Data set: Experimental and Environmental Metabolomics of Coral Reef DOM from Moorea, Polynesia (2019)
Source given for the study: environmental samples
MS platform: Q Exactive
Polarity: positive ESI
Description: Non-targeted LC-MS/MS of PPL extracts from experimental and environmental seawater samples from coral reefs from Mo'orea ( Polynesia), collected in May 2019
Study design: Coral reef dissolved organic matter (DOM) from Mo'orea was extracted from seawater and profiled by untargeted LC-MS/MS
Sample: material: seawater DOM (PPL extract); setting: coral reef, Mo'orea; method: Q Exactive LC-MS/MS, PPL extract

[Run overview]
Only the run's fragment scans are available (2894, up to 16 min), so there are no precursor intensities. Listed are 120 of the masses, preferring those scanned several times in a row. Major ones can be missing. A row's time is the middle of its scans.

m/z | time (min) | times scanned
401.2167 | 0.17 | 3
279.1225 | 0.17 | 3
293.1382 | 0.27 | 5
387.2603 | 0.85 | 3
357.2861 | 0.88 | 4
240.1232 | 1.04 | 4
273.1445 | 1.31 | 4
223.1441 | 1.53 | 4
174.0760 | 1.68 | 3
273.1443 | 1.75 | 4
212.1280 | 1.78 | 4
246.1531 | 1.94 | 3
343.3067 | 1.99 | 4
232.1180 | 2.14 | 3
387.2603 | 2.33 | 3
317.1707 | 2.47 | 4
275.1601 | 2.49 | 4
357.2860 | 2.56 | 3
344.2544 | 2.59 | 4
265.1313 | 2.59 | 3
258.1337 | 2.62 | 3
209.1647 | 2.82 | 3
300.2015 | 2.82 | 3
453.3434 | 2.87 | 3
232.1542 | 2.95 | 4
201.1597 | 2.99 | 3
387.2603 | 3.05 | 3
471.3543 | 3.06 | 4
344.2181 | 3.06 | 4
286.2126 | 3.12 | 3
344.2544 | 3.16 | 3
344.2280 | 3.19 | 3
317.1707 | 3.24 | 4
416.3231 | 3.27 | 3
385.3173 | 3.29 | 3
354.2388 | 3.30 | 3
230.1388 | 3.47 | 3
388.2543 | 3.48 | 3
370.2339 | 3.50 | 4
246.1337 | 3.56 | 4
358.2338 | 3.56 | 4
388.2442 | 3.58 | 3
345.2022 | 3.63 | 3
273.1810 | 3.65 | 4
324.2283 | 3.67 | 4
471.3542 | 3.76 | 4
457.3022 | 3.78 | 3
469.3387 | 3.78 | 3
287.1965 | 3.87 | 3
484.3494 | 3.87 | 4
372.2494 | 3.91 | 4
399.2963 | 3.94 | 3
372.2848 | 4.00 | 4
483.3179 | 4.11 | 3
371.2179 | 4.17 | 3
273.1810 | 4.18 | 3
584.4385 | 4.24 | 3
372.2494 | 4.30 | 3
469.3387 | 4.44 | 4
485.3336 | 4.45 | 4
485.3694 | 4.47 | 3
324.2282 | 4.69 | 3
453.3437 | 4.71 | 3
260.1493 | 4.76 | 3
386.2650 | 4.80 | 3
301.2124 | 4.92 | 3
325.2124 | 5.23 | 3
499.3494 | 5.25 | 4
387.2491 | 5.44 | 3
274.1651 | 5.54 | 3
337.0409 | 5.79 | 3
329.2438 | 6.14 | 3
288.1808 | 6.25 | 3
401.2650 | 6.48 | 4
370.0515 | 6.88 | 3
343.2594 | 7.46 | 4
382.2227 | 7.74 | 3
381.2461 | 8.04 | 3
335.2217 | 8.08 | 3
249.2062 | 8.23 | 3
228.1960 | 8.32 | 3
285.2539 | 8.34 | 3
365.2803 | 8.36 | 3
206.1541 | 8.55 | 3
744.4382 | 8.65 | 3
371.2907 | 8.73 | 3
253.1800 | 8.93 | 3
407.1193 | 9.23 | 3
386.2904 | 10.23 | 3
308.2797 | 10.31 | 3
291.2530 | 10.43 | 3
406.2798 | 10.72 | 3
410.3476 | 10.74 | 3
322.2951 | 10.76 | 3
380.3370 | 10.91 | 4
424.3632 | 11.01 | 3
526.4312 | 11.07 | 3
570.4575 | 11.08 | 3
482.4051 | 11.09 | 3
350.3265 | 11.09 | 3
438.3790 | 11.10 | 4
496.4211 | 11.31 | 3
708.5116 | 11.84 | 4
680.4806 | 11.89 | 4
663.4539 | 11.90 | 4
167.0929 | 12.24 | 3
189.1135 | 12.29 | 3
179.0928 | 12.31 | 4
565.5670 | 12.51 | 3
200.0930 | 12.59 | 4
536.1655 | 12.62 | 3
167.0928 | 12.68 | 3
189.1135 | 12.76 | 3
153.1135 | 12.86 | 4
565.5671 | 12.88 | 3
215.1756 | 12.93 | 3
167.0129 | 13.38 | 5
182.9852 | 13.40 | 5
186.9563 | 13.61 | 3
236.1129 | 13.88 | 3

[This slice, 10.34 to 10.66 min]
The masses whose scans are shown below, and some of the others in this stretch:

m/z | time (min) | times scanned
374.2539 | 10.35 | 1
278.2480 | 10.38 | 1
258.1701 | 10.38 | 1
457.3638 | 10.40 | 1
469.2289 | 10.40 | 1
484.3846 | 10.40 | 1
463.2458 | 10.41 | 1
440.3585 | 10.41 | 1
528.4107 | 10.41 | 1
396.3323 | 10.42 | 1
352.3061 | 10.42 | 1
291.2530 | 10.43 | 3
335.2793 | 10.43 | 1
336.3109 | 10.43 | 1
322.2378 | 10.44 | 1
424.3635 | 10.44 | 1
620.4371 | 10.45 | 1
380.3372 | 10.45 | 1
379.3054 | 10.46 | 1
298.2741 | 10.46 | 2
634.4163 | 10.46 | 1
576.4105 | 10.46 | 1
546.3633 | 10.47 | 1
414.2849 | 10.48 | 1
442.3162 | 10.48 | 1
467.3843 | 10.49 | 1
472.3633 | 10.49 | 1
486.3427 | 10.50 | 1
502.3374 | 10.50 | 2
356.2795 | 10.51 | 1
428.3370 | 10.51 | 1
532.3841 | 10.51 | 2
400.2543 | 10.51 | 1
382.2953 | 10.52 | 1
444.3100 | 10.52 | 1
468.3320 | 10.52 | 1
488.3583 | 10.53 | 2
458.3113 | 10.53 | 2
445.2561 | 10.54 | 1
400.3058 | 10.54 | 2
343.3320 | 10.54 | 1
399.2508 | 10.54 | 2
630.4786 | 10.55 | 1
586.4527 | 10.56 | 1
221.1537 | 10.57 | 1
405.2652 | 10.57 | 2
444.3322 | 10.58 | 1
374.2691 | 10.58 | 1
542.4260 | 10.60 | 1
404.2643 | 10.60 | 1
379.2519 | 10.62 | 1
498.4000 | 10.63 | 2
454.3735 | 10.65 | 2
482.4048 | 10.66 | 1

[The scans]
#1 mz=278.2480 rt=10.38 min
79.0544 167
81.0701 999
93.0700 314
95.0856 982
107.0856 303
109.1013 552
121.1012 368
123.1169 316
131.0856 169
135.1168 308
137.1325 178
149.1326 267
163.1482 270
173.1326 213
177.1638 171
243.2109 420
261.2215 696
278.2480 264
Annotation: Composition C18H32NO+; not identified further. Confidence 0.96.
Annotated peaks:
  278.2480 C18H32NO+ precursor
  261.2215 C18H29O+
  243.2109 C18H27+
  177.1638 C13H21+
  163.1482 C12H19+
  149.1326 C11H17+
  137.1325 C10H17+
  135.1168 C10H15+
  131.0856 C10H11+
  123.1169 C9H15+
  121.1012 C9H13+
  109.1013 C8H13+
  107.0856 C8H11+
  95.0856 C7H11+
  93.0700 C7H9+
  81.0701 C6H9+
  79.0544 C6H7+

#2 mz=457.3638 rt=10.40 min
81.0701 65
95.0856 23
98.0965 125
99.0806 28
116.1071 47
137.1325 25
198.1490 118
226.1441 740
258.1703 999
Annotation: Ion C25H49N2O5+; neutral C25H48N2O5, RDBE 3; structure open.
Annotated peaks:
  258.1703 C13H24NO4+
  226.1441 C12H20NO3+
  198.1490 C11H20NO2+
  116.1071 C6H14NO+
  98.0965 C6H12N+
  81.0701 C6H9+

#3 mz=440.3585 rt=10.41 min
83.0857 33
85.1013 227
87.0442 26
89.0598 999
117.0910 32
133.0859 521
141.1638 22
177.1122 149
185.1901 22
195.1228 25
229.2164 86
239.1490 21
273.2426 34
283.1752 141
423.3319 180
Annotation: C22H50NO7+; most likely C22H46O7 as [M+NH4]+. No structure assigned. Confidence 1.00. Likely class: Organooxygen compounds.
Structure candidates for C22H46O7 [M+NH4]+, most likely first:
  CCCCCCCCCCOCCOCCOCCOCCOCCOCCO 0.45
  CC(C)CCCCCCCOCCOCCOCCOCCOCCOCCO 0.06
  not listed 0.49
Annotated peaks:
  423.3319 C22H47O7+
  283.1752 C12H27O7+
  229.2164 C14H29O2+
  177.1122 C8H17O4+
  133.0859 C6H13O3+
  89.0598 C4H9O2+
  85.1013 C6H13+

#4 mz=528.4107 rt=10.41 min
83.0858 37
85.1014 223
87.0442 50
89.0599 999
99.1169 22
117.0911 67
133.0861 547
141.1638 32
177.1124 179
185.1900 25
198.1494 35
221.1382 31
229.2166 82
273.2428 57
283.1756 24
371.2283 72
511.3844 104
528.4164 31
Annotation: C26H58NO9+; most likely C26H54O9 as [M+NH4]+. No structure assigned. Confidence 1.00. Likely class: Organooxygen compounds.
Structure candidates for C26H54O9 [M+NH4]+, most likely first:
  CCCCCCCCCCOCCOCCOCCOCCOCCOCCOCCOCCO 0.46
  CC(C)CCCCCCCOCCOCCOCCOCCOCCOCCOCCOCCO 0.05
  not listed 0.49
Annotated peaks:
  528.4164 C26H58NO9+ precursor
  511.3844 C26H55O9+
  371.2283 C16H35O9+
  273.2428 C16H33O3+
  229.2166 C14H29O2+
  177.1124 C8H17O4+
  133.0861 C6H13O3+
  117.0911 C6H13O2+
  89.0599 C4H9O2+
  87.0442 C4H7O2+
  85.1014 C6H13+

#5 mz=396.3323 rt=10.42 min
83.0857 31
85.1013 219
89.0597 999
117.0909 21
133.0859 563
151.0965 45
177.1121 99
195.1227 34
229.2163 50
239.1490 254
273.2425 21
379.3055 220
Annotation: [M+NH4]+ of C20H42O6; a weak lead is 2-[2-[2-[2-(2-decoxyethoxy)ethoxy]ethoxy]ethoxy]ethanol, CCCCCCCCCCOCCOCCOCCOCCOCCO or something close to it. Confidence 0.52. Likely class: Organooxygen compounds.
Annotated peaks:
  379.3055 C20H43O6+
  239.1490 C10H23O6+
  177.1121 C8H17O4+
  151.0965 C6H15O4+
  133.0859 C6H13O3+
  89.0597 C4H9O2+
  85.1013 C6H13+

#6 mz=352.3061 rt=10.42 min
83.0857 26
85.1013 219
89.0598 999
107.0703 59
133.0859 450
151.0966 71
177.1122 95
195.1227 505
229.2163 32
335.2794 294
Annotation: C18H42NO5+; most likely C18H38O5 as [M+NH4]+. No structure assigned. Confidence 0.99. Likely class: Organooxygen compounds.
Structure candidates for C18H38O5 [M+NH4]+, most likely first:
  2-[2-[2-(2-decoxyethoxy)ethoxy]ethoxy]ethanol, CCCCCCCCCCOCCOCCOCCOCCO 0.37
  2-[2-[2-[2-(8-methylnonoxy)ethoxy]ethoxy]ethoxy]ethanol, CC(C)CCCCCCCOCCOCCOCCOCCO 0.05
  not listed 0.58
Annotated peaks:
  335.2794 C18H39O5+
  195.1227 C8H19O5+
  151.0966 C6H15O4+
  107.0703 C4H11O3+
  85.1013 C6H13+

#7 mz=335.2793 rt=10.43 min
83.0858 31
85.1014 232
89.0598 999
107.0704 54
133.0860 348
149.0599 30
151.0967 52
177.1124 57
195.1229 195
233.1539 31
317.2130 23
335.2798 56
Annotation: Comes out with scan 6, and the two masses fit one molecule, C18H38O5, as [M+NH4]+ there and [M+H]+ here. So this ion is probably C18H39O5+.
Annotated peaks:
  335.2798 C18H39O5+ precursor
  195.1229 C8H19O5+
  151.0967 C6H15O4+
  107.0704 C4H11O3+
  83.0858 C6H11+

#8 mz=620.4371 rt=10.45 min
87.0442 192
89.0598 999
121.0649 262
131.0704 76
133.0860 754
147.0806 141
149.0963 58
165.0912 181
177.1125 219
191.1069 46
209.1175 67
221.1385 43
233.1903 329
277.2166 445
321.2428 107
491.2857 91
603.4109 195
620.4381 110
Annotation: Level 3: related to the [M+NH4]+ ion of Nonoxynol-9, CCCCCCCCCc1ccc(OCCOCCOCCOCCOCCOCCOCCOCCOCCO)cc1, with -CH2 (-14.0157 Da). Ion C32H62NO10+, neutral C32H58O10. Probably one CH2 fewer (demethylated form or lower homolog); the site is not known. The formula is firmer than the structure.
Annotated peaks:
  620.4381 C32H62NO10+ precursor
  603.4109 C32H59O10+
  491.2857 C24H43O10+
  321.2428 C20H33O3+
  277.2166 C18H29O2+
  233.1903 C16H25O+
  221.1385 C10H21O5+
  209.1175 C12H17O3+
  191.1069 C12H15O2+
  177.1125 C8H17O4+
  165.0912 C10H13O2+
  149.0963 C10H13O+
  147.0806 C10H11O+
  133.0860 C6H13O3+
  131.0704 C6H11O3+
  121.0649 C8H9O+
  89.0598 C4H9O2+
  87.0442 C4H7O2+

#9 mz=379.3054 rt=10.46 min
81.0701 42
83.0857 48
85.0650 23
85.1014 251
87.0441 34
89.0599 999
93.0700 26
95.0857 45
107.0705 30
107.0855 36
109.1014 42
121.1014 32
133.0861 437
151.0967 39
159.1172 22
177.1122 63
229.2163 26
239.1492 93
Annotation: Elutes with scan 5, and together they fit one molecule, C20H42O6, as [M+NH4]+ there and [M+H]+ here. The ion is then C20H43O6+.
Annotated peaks:
  239.1492 C10H23O6+
  177.1122 C8H17O4+
  133.0861 C6H13O3+
  109.1014 C8H13+
  95.0857 C7H11+
  89.0599 C4H9O2+
  85.1014 C6H13+
  83.0857 C6H11+
  81.0701 C6H9+

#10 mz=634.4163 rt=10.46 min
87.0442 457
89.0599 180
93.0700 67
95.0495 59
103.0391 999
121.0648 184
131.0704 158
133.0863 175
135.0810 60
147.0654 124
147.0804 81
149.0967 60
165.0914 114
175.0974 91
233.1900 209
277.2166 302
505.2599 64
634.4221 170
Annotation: C32H60NO11+; most likely C32H56O11 as [M+NH4]+. No structure assigned. Confidence 0.97. Likely class: Benzene and substituted derivatives.
Structure candidates for C32H56O11 [M+NH4]+, most likely first:
  CC(C)(C)CC(C)(C)c1ccc(OCCOCCOCCOCCOCCOCCOCCOCCOCC(=O)O)cc1 (in silico) 0.09
  CCCCCCCCc1ccccc1OCCOCCOCCOCCOCCOCCOCCOCCOCC(=O)O 0.06
  CCCCCCCCc1ccc(OCCOCCOCCOCCOCCOCCOCCOCCOCC(=O)O)cc1 0.03
  not listed 0.82
Annotated peaks:
  634.4221 C32H60NO11+ precursor
  277.2166 C18H29O2+
  233.1900 C16H25O+
  175.0974 C8H15O4+
  165.0914 C10H13O2+
  149.0967 C10H13O+
  147.0804 C10H11O+
  147.0654 C6H11O4+
  135.0810 C9H11O+
  133.0863 C6H13O3+
  131.0704 C6H11O3+
  121.0648 C8H9O+
  103.0391 C4H7O3+
  95.0495 C6H7O+
  93.0700 C7H9+
  89.0599 C4H9O2+
  87.0442 C4H7O2+

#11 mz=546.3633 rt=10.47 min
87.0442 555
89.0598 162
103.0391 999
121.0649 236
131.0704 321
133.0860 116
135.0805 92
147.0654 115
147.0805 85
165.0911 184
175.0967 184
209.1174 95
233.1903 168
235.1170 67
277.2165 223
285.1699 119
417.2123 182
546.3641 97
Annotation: C28H52NO9+; most likely C28H48O9 as [M+NH4]+. No structure assigned. Confidence 1.00. Likely class: Benzene and substituted derivatives.
Structure candidates for C28H48O9 [M+NH4]+, most likely first:
  CC(C)(C)CC(C)(C)c1ccc(OCCOCCOCCOCCOCCOCCOCC(=O)O)cc1 (in silico) 0.22
  CCCCCCCCc1ccc(OCCOCCOCCOCCOCCOCCOCC(=O)O)cc1 0.06
  not listed 0.72
Annotated peaks:
  546.3641 C28H52NO9+ precursor
  417.2123 C20H33O9+
  285.1699 C15H25O5+
  277.2165 C18H29O2+
  235.1170 C10H19O6+
  233.1903 C16H25O+
  209.1174 C12H17O3+
  175.0967 C8H15O4+
  165.0911 C10H13O2+
  147.0805 C10H11O+
  147.0654 C6H11O4+
  135.0805 C9H11O+
  133.0860 C6H13O3+
  131.0704 C6H11O3+
  121.0649 C8H9O+
  103.0391 C4H7O3+
  89.0598 C4H9O2+
  87.0442 C4H7O2+

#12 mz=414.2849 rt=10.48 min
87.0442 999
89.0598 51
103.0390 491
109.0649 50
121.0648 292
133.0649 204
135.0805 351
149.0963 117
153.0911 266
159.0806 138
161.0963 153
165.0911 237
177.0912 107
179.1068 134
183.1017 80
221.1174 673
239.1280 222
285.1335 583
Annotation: C22H40NO6+; most likely C22H36O6 as [M+NH4]+. No structure assigned. Confidence 0.87.
Structure candidates for C22H36O6 [M+NH4]+, most likely first:
  CC(C)(C)CC(C)(C)c1ccc(OCCOCCOCCOCC(=O)O)cc1 (in silico) 0.11
  2-[2-[2-[2-(4-octylphenoxy)ethoxy]ethoxy]ethoxy]acetic acid, CCCCCCCCc1ccc(OCCOCCOCCOCC(=O)O)cc1 0.08
  CCCCCC(C)(C)c1ccc(OCCOCCOCCOCC(=O)O)cc1 0.05
  not listed 0.76
Annotated peaks:
  285.1335 C14H21O6+
  239.1280 C13H19O4+
  221.1174 C13H17O3+
  183.1017 C10H15O3+
  179.1068 C11H15O2+
  177.0912 C11H13O2+
  165.0911 C10H13O2+
  161.0963 C11H13O+
  159.0806 C11H11O+
  153.0911 C9H13O2+
  149.0963 C10H13O+
  135.0805 C9H11O+
  133.0649 C9H9O+
  121.0648 C8H9O+
  109.0649 C7H9O+
  103.0390 C4H7O3+
  87.0442 C4H7O2+

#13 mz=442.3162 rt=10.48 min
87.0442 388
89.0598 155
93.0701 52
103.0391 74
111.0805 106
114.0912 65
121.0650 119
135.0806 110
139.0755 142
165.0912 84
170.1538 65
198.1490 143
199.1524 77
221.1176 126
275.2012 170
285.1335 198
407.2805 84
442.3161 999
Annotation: Tentative composition C24H44NO6+. Confidence 0.54.
Structure candidates for C24H40O6 [M+NH4]+, most likely first:
  4,5-di-O-acetyl hygrophorone A14, CCCCCCCCCCCCCCC(OC(C)=O)C1(O)C(=O)C=CC1OC(C)=O 0.19
  not listed 0.81
Annotated peaks:
  442.3161 C24H44NO6+ precursor
  407.2805 C24H39O5+
  285.1335 C14H21O6+
  221.1176 C13H17O3+
  198.1490 C11H20NO2+
  170.1538 C10H20NO+
  165.0912 C10H13O2+
  139.0755 C8H11O2+
  135.0806 C9H11O+
  121.0650 C8H9O+
  114.0912 C6H12NO+
  111.0805 C7H11O+
  103.0391 C4H7O3+
  93.0701 C7H9+
  87.0442 C4H7O2+

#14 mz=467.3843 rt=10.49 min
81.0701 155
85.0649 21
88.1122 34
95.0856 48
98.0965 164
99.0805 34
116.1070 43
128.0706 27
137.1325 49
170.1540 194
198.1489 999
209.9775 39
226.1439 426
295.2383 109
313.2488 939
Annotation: Tentative composition C27H51N2O4+. Confidence 0.67.
Annotated peaks:
  313.2488 C17H33N2O3+
  295.2383 C17H31N2O2+
  226.1439 C12H20NO3+
  198.1489 C11H20NO2+
  170.1540 C10H20NO+
  137.1325 C10H17+
  116.1070 C6H14NO+
  98.0965 C6H12N+
  95.0856 C7H11+
  81.0701 C6H9+

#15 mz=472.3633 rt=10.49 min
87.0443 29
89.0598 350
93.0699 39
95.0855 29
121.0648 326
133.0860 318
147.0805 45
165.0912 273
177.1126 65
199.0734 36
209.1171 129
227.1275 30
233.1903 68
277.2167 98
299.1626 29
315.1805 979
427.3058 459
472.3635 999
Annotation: C26H50NO6+; most likely C26H46O6 as [M+NH4]+. No structure assigned. Confidence 0.85. Likely class: Benzene and substituted derivatives.
Structure candidates for C26H46O6 [M+NH4]+, most likely first:
  CCOCCOCCOCCOCCOCCOc1ccc(C(C)(C)CC(C)(C)C)cc1 0.12
  CCCCCCCC(C)(C)c1ccc(OCCOCCOCCOCCOCCO)cc1 (in silico) 0.03
  not listed 0.85
Annotated peaks:
  472.3635 C26H50NO6+ precursor
  427.3058 C24H43O6+
  315.1805 C16H27O6+
  233.1903 C16H25O+
  209.1171 C12H17O3+
  165.0912 C10H13O2+
  147.0805 C10H11O+
  121.0648 C8H9O+
  93.0699 C7H9+

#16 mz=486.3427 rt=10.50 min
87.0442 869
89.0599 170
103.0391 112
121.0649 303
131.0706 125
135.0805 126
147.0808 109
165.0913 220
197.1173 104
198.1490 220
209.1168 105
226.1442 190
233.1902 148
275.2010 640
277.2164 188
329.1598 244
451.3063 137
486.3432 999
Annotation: Tentative composition C26H48NO7+. This scan alone may not settle the call. Confidence 0.80.
Annotated peaks:
  486.3432 C26H48NO7+ precursor
  451.3063 C26H43O6+
  329.1598 C16H25O7+
  277.2164 C18H29O2+
  233.1902 C16H25O+
  226.1442 C12H20NO3+
  209.1168 C12H17O3+
  198.1490 C11H20NO2+
  197.1173 C11H17O3+
  165.0913 C10H13O2+
  147.0808 C10H11O+
  135.0805 C9H11O+
  131.0706 C6H11O3+
  121.0649 C8H9O+
  103.0391 C4H7O3+
  87.0442 C4H7O2+

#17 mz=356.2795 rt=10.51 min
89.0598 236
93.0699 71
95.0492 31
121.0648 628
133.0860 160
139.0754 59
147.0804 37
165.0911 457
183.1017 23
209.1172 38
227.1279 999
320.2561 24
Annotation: Composition C20H38NO4+; not identified further. Confidence 1.00. Likely class: Benzene and substituted derivatives.
Annotated peaks:
  227.1279 C12H19O4+
  165.0911 C10H13O2+
  139.0754 C8H11O2+
  121.0648 C8H9O+
  93.0699 C7H9+

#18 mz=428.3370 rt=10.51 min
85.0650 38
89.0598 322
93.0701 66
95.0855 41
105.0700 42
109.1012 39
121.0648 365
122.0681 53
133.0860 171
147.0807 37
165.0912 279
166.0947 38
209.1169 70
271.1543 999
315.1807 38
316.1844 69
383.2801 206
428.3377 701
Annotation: C24H46NO5+; most likely C24H42O5 as [M+NH4]+. No structure assigned. Confidence 0.95.
Annotated peaks:
  428.3377 C24H46NO5+ precursor
  383.2801 C22H39O5+
  271.1543 C14H23O5+
  209.1169 C12H17O3+
  165.0912 C10H13O2+
  121.0648 C8H9O+
  105.0700 C8H9+
  95.0855 C7H11+
  93.0701 C7H9+

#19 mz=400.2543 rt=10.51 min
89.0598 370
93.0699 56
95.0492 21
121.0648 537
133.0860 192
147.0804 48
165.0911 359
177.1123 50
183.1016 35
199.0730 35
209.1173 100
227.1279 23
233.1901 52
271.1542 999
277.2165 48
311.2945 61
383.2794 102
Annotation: Tentative composition C18H40O7P+. What was isolated is the M+1 isotope of that ion. Confidence 0.75.

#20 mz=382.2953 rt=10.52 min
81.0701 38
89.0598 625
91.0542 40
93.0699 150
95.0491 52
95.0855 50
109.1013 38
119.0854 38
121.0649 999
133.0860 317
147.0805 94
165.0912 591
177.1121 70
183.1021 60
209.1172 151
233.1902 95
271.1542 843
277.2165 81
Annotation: Composition C22H40NO4+; not identified further. Confidence 0.95.
Annotated peaks:
  277.2165 C18H29O2+
  233.1902 C16H25O+
  209.1172 C12H17O3+
  183.1021 C10H15O3+
  165.0912 C10H13O2+
  147.0805 C10H11O+
  121.0649 C8H9O+
  95.0855 C7H11+
  95.0491 C6H7O+
  93.0699 C7H9+

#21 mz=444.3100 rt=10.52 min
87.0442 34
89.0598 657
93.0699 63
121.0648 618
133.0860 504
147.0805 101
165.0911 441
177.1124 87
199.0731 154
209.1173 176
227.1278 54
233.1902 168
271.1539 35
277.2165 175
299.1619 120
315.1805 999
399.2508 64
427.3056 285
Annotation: Tentative composition C20H47NO7P+. This scan alone may not settle the call. Confidence 0.78.
Annotated peaks:
  399.2508 C18H40O7P+
  299.1619 C12H28O6P+
  277.2165 C18H29O2+
  233.1902 C16H25O+
  227.1278 C12H19O4+
  209.1173 C12H17O3+
  199.0731 C6H16O5P+
  177.1124 C8H17O4+
  165.0911 C10H13O2+
  147.0805 C10H11O+
  133.0860 C6H13O3+
  121.0648 C8H9O+
  93.0699 C7H9+
  89.0598 C4H9O2+

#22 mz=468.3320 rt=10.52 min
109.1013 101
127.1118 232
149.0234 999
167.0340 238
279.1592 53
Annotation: Tentative composition C26H46NO6+. Confidence 0.69.
Annotated peaks:
  279.1592 C16H23O4+
  167.0340 C8H7O4+
  149.0234 C8H5O3+
  127.1118 C8H15O+
  109.1013 C8H13+

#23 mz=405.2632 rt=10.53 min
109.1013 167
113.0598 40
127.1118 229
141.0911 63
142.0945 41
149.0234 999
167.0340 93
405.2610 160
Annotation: C24H37O5+; most likely C24H36O5 as [M+H]+. No structure assigned. Confidence 0.98. Likely class: Benzene and substituted derivatives.
Structure candidates for C24H36O5 [M+H]+, most likely first:
  2-O-octanoyl 1-O-octyl benzene-1,2-dicarboxylate, CCCCCCCCOC(=O)c1ccccc1C(=O)OC(=O)CCCCCCC 0.07
  CCCCC(CC)COC(=O)c1ccccc1C(=O)OCC(CC)CCC(C)=O (in silico) 0.05
  CCCCCCCCOC(=O)c1ccccc1C(=O)OCCCCCCCC=O (in silico) 0.03
  not listed 0.85
Annotated peaks:
  405.2610 C24H37O5+ precursor
  167.0340 C8H7O4+
  149.0234 C8H5O3+
  141.0911 C8H13O2+
  127.1118 C8H15O+
  109.1013 C8H13+

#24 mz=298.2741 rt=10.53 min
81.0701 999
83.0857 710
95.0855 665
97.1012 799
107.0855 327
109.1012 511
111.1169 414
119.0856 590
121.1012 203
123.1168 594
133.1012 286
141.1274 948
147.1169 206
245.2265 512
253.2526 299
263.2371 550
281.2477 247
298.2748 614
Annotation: Composition C18H36NO2+; not identified further. Confidence 1.00. Likely class: Fatty Acyls.
Annotated peaks:
  298.2748 C18H36NO2+ precursor
  281.2477 C18H33O2+
  263.2371 C18H31O+
  253.2526 C17H33O+
  245.2265 C18H29+
  147.1169 C11H15+
  141.1274 C9H17O+
  133.1012 C10H13+
  123.1168 C9H15+
  121.1012 C9H13+
  119.0856 C9H11+
  111.1169 C8H15+
  109.1012 C8H13+
  107.0855 C8H11+
  97.1012 C7H13+
  95.0855 C7H11+
  83.0857 C6H11+
  81.0701 C6H9+

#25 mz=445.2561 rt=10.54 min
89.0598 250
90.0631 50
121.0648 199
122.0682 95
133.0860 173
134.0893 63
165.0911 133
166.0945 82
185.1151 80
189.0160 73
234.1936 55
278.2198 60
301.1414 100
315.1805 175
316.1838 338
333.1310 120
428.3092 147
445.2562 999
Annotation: C24H38NaO6+; most likely C24H38O6 as [M+Na]+. No structure assigned. Confidence 0.75.
Annotated peaks:
  445.2562 C24H38NaO6+ precursor
  333.1310 C16H22NaO6+
  315.1805 C16H27O6+
  301.1414 C16H22NaO4+
  189.0160 C8H6NaO4+
  185.1151 C8H18NaO3+
  165.0911 C10H13O2+
  121.0648 C8H9O+

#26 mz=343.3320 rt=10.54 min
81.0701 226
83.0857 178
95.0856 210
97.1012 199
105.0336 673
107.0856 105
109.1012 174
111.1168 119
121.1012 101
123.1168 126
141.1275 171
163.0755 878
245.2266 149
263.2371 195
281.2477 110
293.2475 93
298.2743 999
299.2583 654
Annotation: Losses from the precursor: C2H7N to 298.2743. Low-mass fragments fit 141.1275 C9H17O+, 123.1168 C9H15+, 121.1012 C9H13+, 111.1168 C8H15+, 109.1012 C8H13+, 107.0856 C8H11+, 97.1012 C7H13+, 95.0856 C7H11+, 83.0857 C6H11+, 81.0701 C6H9+. Tentative formulas, best first: C20H43N2O2+ 0.28.

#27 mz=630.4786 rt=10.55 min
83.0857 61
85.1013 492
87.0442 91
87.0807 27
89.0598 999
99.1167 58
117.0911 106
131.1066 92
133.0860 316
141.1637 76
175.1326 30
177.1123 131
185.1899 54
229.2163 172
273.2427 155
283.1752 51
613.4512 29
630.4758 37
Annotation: [M+NH4]+ of C31H64O11; a weak lead is CCCCCCCCCCCOCCOCCOCCOCCOCCOCCOCCOCCOCCOCCO or something close to it. Confidence 0.52. Likely class: Organooxygen compounds.
Annotated peaks:
  630.4758 C31H68NO11+ precursor
  283.1752 C12H27O7+
  273.2427 C16H33O3+
  229.2163 C14H29O2+
  185.1899 C12H25O+
  177.1123 C8H17O4+
  141.1637 C10H21+
  133.0860 C6H13O3+
  131.1066 C7H15O2+
  117.0911 C6H13O2+
  99.1167 C7H15+
  89.0598 C4H9O2+
  87.0442 C4H7O2+
  85.1013 C6H13+
  83.0857 C6H11+

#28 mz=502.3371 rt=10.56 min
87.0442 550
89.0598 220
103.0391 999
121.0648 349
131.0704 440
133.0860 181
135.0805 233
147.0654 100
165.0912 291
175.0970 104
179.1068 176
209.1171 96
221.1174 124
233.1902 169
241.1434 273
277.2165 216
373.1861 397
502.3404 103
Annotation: [M+NH4]+ of C26H44O8; best candidate, uncertain: CC(C)(C)CC(C)(C)c1ccc(OCCOCCOCCOCCOCCOCC(=O)O)cc1. Confidence 0.59.
Structure candidates for C26H44O8 [M+NH4]+, most likely first:
  CC(C)(C)CC(C)(C)c1ccc(OCCOCCOCCOCCOCCOCC(=O)O)cc1 0.59
  CCCCCCCCc1ccc(OCCOCCOCCOCCOCCOCC(=O)O)cc1 0.12
  CCCCCC(C)(C)c1ccc(OCCOCCOCCOCCOCCOCC(=O)O)cc1 0.03
  not listed 0.26
Annotated peaks:
  502.3404 C26H48NO8+ precursor
  373.1861 C18H29O8+
  277.2165 C18H29O2+
  241.1434 C13H21O4+
  233.1902 C16H25O+
  221.1174 C13H17O3+
  209.1171 C12H17O3+
  179.1068 C11H15O2+
  175.0970 C8H15O4+
  165.0912 C10H13O2+
  147.0654 C6H11O4+
  135.0805 C9H11O+
  133.0860 C6H13O3+
  131.0704 C6H11O3+
  121.0648 C8H9O+
  103.0391 C4H7O3+
  89.0598 C4H9O2+
  87.0442 C4H7O2+

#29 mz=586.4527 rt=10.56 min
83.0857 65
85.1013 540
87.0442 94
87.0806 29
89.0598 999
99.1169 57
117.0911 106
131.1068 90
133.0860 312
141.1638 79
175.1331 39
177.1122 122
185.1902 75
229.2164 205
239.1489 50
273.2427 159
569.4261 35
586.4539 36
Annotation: [M+NH4]+ of C29H60O10; a weak lead is CCCCCCCCCCCOCCOCCOCCOCCOCCOCCOCCOCCOCCO or something close to it. Confidence 0.51. Likely class: Organooxygen compounds.
Annotated peaks:
  586.4539 C29H64NO10+ precursor
  273.2427 C16H33O3+
  239.1489 C10H23O6+
  229.2164 C14H29O2+
  185.1902 C12H25O+
  177.1122 C8H17O4+
  141.1638 C10H21+
  133.0860 C6H13O3+
  131.1068 C7H15O2+
  117.0911 C6H13O2+
  99.1169 C7H15+
  89.0598 C4H9O2+
  87.0442 C4H7O2+
  85.1013 C6H13+
  83.0857 C6H11+

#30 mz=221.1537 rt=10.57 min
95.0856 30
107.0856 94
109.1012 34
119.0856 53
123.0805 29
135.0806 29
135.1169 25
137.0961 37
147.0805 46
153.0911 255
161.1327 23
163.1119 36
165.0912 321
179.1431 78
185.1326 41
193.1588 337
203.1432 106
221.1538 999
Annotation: Composition C14H21O2+; not identified further. Confidence 1.00.
Annotated peaks:
  221.1538 C14H21O2+ precursor
  203.1432 C14H19O+
  193.1588 C13H21O+
  185.1326 C14H17+
  179.1431 C12H19O+
  165.0912 C10H13O2+
  163.1119 C11H15O+
  161.1327 C12H17+
  153.0911 C9H13O2+
  147.0805 C10H11O+
  137.0961 C9H13O+
  135.1169 C10H15+
  135.0806 C9H11O+
  123.0805 C8H11O+
  119.0856 C9H11+
  109.1012 C8H13+
  107.0856 C8H11+
  95.0856 C7H11+

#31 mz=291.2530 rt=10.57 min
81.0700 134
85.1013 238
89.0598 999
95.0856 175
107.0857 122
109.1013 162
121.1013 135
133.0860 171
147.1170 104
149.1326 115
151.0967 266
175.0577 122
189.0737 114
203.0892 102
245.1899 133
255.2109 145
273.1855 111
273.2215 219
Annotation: C16H35O4+; most likely C16H34O4 as [M+H]+. No structure assigned. This scan alone may not settle the call. Confidence 0.87.
Structure candidates for C16H34O4 [M+H]+, most likely first:
  2-[2-(2-decoxyethoxy)ethoxy]ethanol, CCCCCCCCCCOCCOCCOCCO 0.36
  2-[2-[2-(3-methylnonoxy)ethoxy]ethoxy]ethanol, CCCCCCC(C)CCOCCOCCOCCO 0.03
  not listed 0.61
Annotated peaks:
  151.0967 C6H15O4+
  149.1326 C11H17+
  147.1170 C11H15+
  121.1013 C9H13+
  109.1013 C8H13+
  107.0857 C8H11+
  95.0856 C7H11+
  85.1013 C6H13+
  81.0700 C6H9+

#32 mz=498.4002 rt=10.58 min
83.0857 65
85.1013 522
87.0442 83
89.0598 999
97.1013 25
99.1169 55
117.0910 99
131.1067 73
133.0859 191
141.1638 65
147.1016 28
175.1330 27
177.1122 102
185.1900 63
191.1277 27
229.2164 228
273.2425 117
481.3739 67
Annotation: [M+NH4]+ of C25H52O8; a weak lead is CCCCCCCCCCCOCCOCCOCCOCCOCCOCCOCCO or something close to it. Confidence 0.51. Likely class: Organooxygen compounds.
Annotated peaks:
  481.3739 C25H53O8+
  273.2425 C16H33O3+
  229.2164 C14H29O2+
  185.1900 C12H25O+
  177.1122 C8H17O4+
  141.1638 C10H21+
  133.0859 C6H13O3+
  131.1067 C7H15O2+
  117.0910 C6H13O2+
  99.1169 C7H15+
  89.0598 C4H9O2+
  87.0442 C4H7O2+
  85.1013 C6H13+
  83.0857 C6H11+

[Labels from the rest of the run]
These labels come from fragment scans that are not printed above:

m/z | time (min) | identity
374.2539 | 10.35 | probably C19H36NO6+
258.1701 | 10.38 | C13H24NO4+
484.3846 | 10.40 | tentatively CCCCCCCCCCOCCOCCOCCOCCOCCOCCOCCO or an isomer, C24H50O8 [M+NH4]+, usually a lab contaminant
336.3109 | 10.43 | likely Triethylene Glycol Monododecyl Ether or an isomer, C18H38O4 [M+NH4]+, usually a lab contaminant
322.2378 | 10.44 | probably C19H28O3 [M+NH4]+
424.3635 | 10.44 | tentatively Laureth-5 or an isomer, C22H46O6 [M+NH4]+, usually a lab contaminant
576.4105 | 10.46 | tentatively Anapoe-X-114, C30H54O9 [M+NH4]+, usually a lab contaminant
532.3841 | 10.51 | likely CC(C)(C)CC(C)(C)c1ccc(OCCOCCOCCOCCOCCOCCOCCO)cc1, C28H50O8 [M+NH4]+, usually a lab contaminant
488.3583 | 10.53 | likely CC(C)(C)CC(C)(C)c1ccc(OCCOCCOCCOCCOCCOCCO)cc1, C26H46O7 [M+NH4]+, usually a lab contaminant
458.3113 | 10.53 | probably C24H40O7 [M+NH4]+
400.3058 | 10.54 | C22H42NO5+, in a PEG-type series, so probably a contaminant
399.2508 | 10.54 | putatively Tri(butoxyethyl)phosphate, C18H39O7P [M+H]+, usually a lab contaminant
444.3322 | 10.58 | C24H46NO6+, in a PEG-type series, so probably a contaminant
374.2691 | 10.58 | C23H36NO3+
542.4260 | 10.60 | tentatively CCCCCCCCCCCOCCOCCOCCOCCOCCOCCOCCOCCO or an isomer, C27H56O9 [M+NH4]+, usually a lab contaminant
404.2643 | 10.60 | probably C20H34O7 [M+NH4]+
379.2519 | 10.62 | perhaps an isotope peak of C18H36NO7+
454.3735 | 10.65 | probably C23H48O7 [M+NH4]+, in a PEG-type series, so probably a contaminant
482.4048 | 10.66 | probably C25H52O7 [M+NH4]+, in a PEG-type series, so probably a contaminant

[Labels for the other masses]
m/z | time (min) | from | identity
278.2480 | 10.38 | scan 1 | C18H32NO+
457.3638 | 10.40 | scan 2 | C25H49N2O5+
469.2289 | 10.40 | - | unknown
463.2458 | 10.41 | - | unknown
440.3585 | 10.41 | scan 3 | probably C22H46O7 [M+NH4]+, in a PEG-type series, so probably a contaminant
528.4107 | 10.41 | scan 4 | probably C26H54O9 [M+NH4]+, in a PEG-type series, so probably a contaminant
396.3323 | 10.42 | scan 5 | tentatively 2-[2-[2-[2-(2-decoxyethoxy)ethoxy]ethoxy]ethoxy]ethanol or an isomer, C20H42O6 [M+NH4]+, usually a lab contaminant
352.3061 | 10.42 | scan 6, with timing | probably [M+NH4]+ of the molecule that gives 335.2793 (C18H38O5)
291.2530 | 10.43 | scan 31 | probably C16H34O4 [M+H]+
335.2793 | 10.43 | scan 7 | probably C18H38O5 [M+H]+
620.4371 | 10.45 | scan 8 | probably C32H58O10 [M+NH4]+, in a PEG-type series, so probably a contaminant
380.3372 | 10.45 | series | probably an ethoxylated polymer, in a series with steps of C2H4O
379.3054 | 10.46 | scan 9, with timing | probably [M+H]+ of the molecule that gives 396.3323 (C20H42O6), usually a lab contaminant
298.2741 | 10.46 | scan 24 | C18H36NO2+
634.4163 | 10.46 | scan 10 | probably C32H56O11 [M+NH4]+
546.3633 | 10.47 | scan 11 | probably C28H48O9 [M+NH4]+
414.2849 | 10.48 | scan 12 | probably C22H36O6 [M+NH4]+
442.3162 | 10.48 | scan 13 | tentatively C24H44NO6+
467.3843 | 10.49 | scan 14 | tentatively C27H51N2O4+
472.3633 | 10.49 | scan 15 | probably C26H46O6 [M+NH4]+
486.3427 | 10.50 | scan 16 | tentatively C26H48NO7+
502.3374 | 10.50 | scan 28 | tentatively CC(C)(C)CC(C)(C)c1ccc(OCCOCCOCCOCCOCCOCC(=O)O)cc1, C26H44O8 [M+NH4]+, usually a lab contaminant
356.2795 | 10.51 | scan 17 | C20H38NO4+, in a PEG-type series, so probably a contaminant
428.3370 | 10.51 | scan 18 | probably C24H42O5 [M+NH4]+
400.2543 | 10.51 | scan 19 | perhaps an isotope peak of C18H40O7P+
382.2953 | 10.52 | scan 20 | C22H40NO4+
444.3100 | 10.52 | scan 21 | tentatively C20H47NO7P+
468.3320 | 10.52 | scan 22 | tentatively C26H46NO6+
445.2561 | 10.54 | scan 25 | probably C24H38O6 [M+Na]+
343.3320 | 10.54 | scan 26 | unknown
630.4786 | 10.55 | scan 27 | tentatively CCCCCCCCCCCOCCOCCOCCOCCOCCOCCOCCOCCOCCOCCO or an isomer, C31H64O11 [M+NH4]+, usually a lab contaminant
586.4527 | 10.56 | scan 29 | tentatively CCCCCCCCCCCOCCOCCOCCOCCOCCOCCOCCOCCOCCO or an isomer, C29H60O10 [M+NH4]+, usually a lab contaminant
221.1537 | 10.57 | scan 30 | C14H21O2+
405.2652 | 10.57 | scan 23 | probably C24H36O5 [M+H]+
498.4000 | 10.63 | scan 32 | tentatively CCCCCCCCCCCOCCOCCOCCOCCOCCOCCOCCO or an isomer, C25H52O8 [M+NH4]+, usually a lab contaminant

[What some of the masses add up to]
- At 10.42 min, 2 masses probably come from one molecule, tentatively 2-[2-[2-[2-(2-decoxyethoxy)ethoxy]ethoxy]ethoxy]ethanol or an isomer (C20H42O6), usually a lab contaminant: 396.3323 [M+NH4]+ and 379.3054 [M+H]+.
- At 10.43 min, 2 masses probably come from one molecule, C18H38O5: 335.2793 [M+H]+ and 352.3061 [M+NH4]+.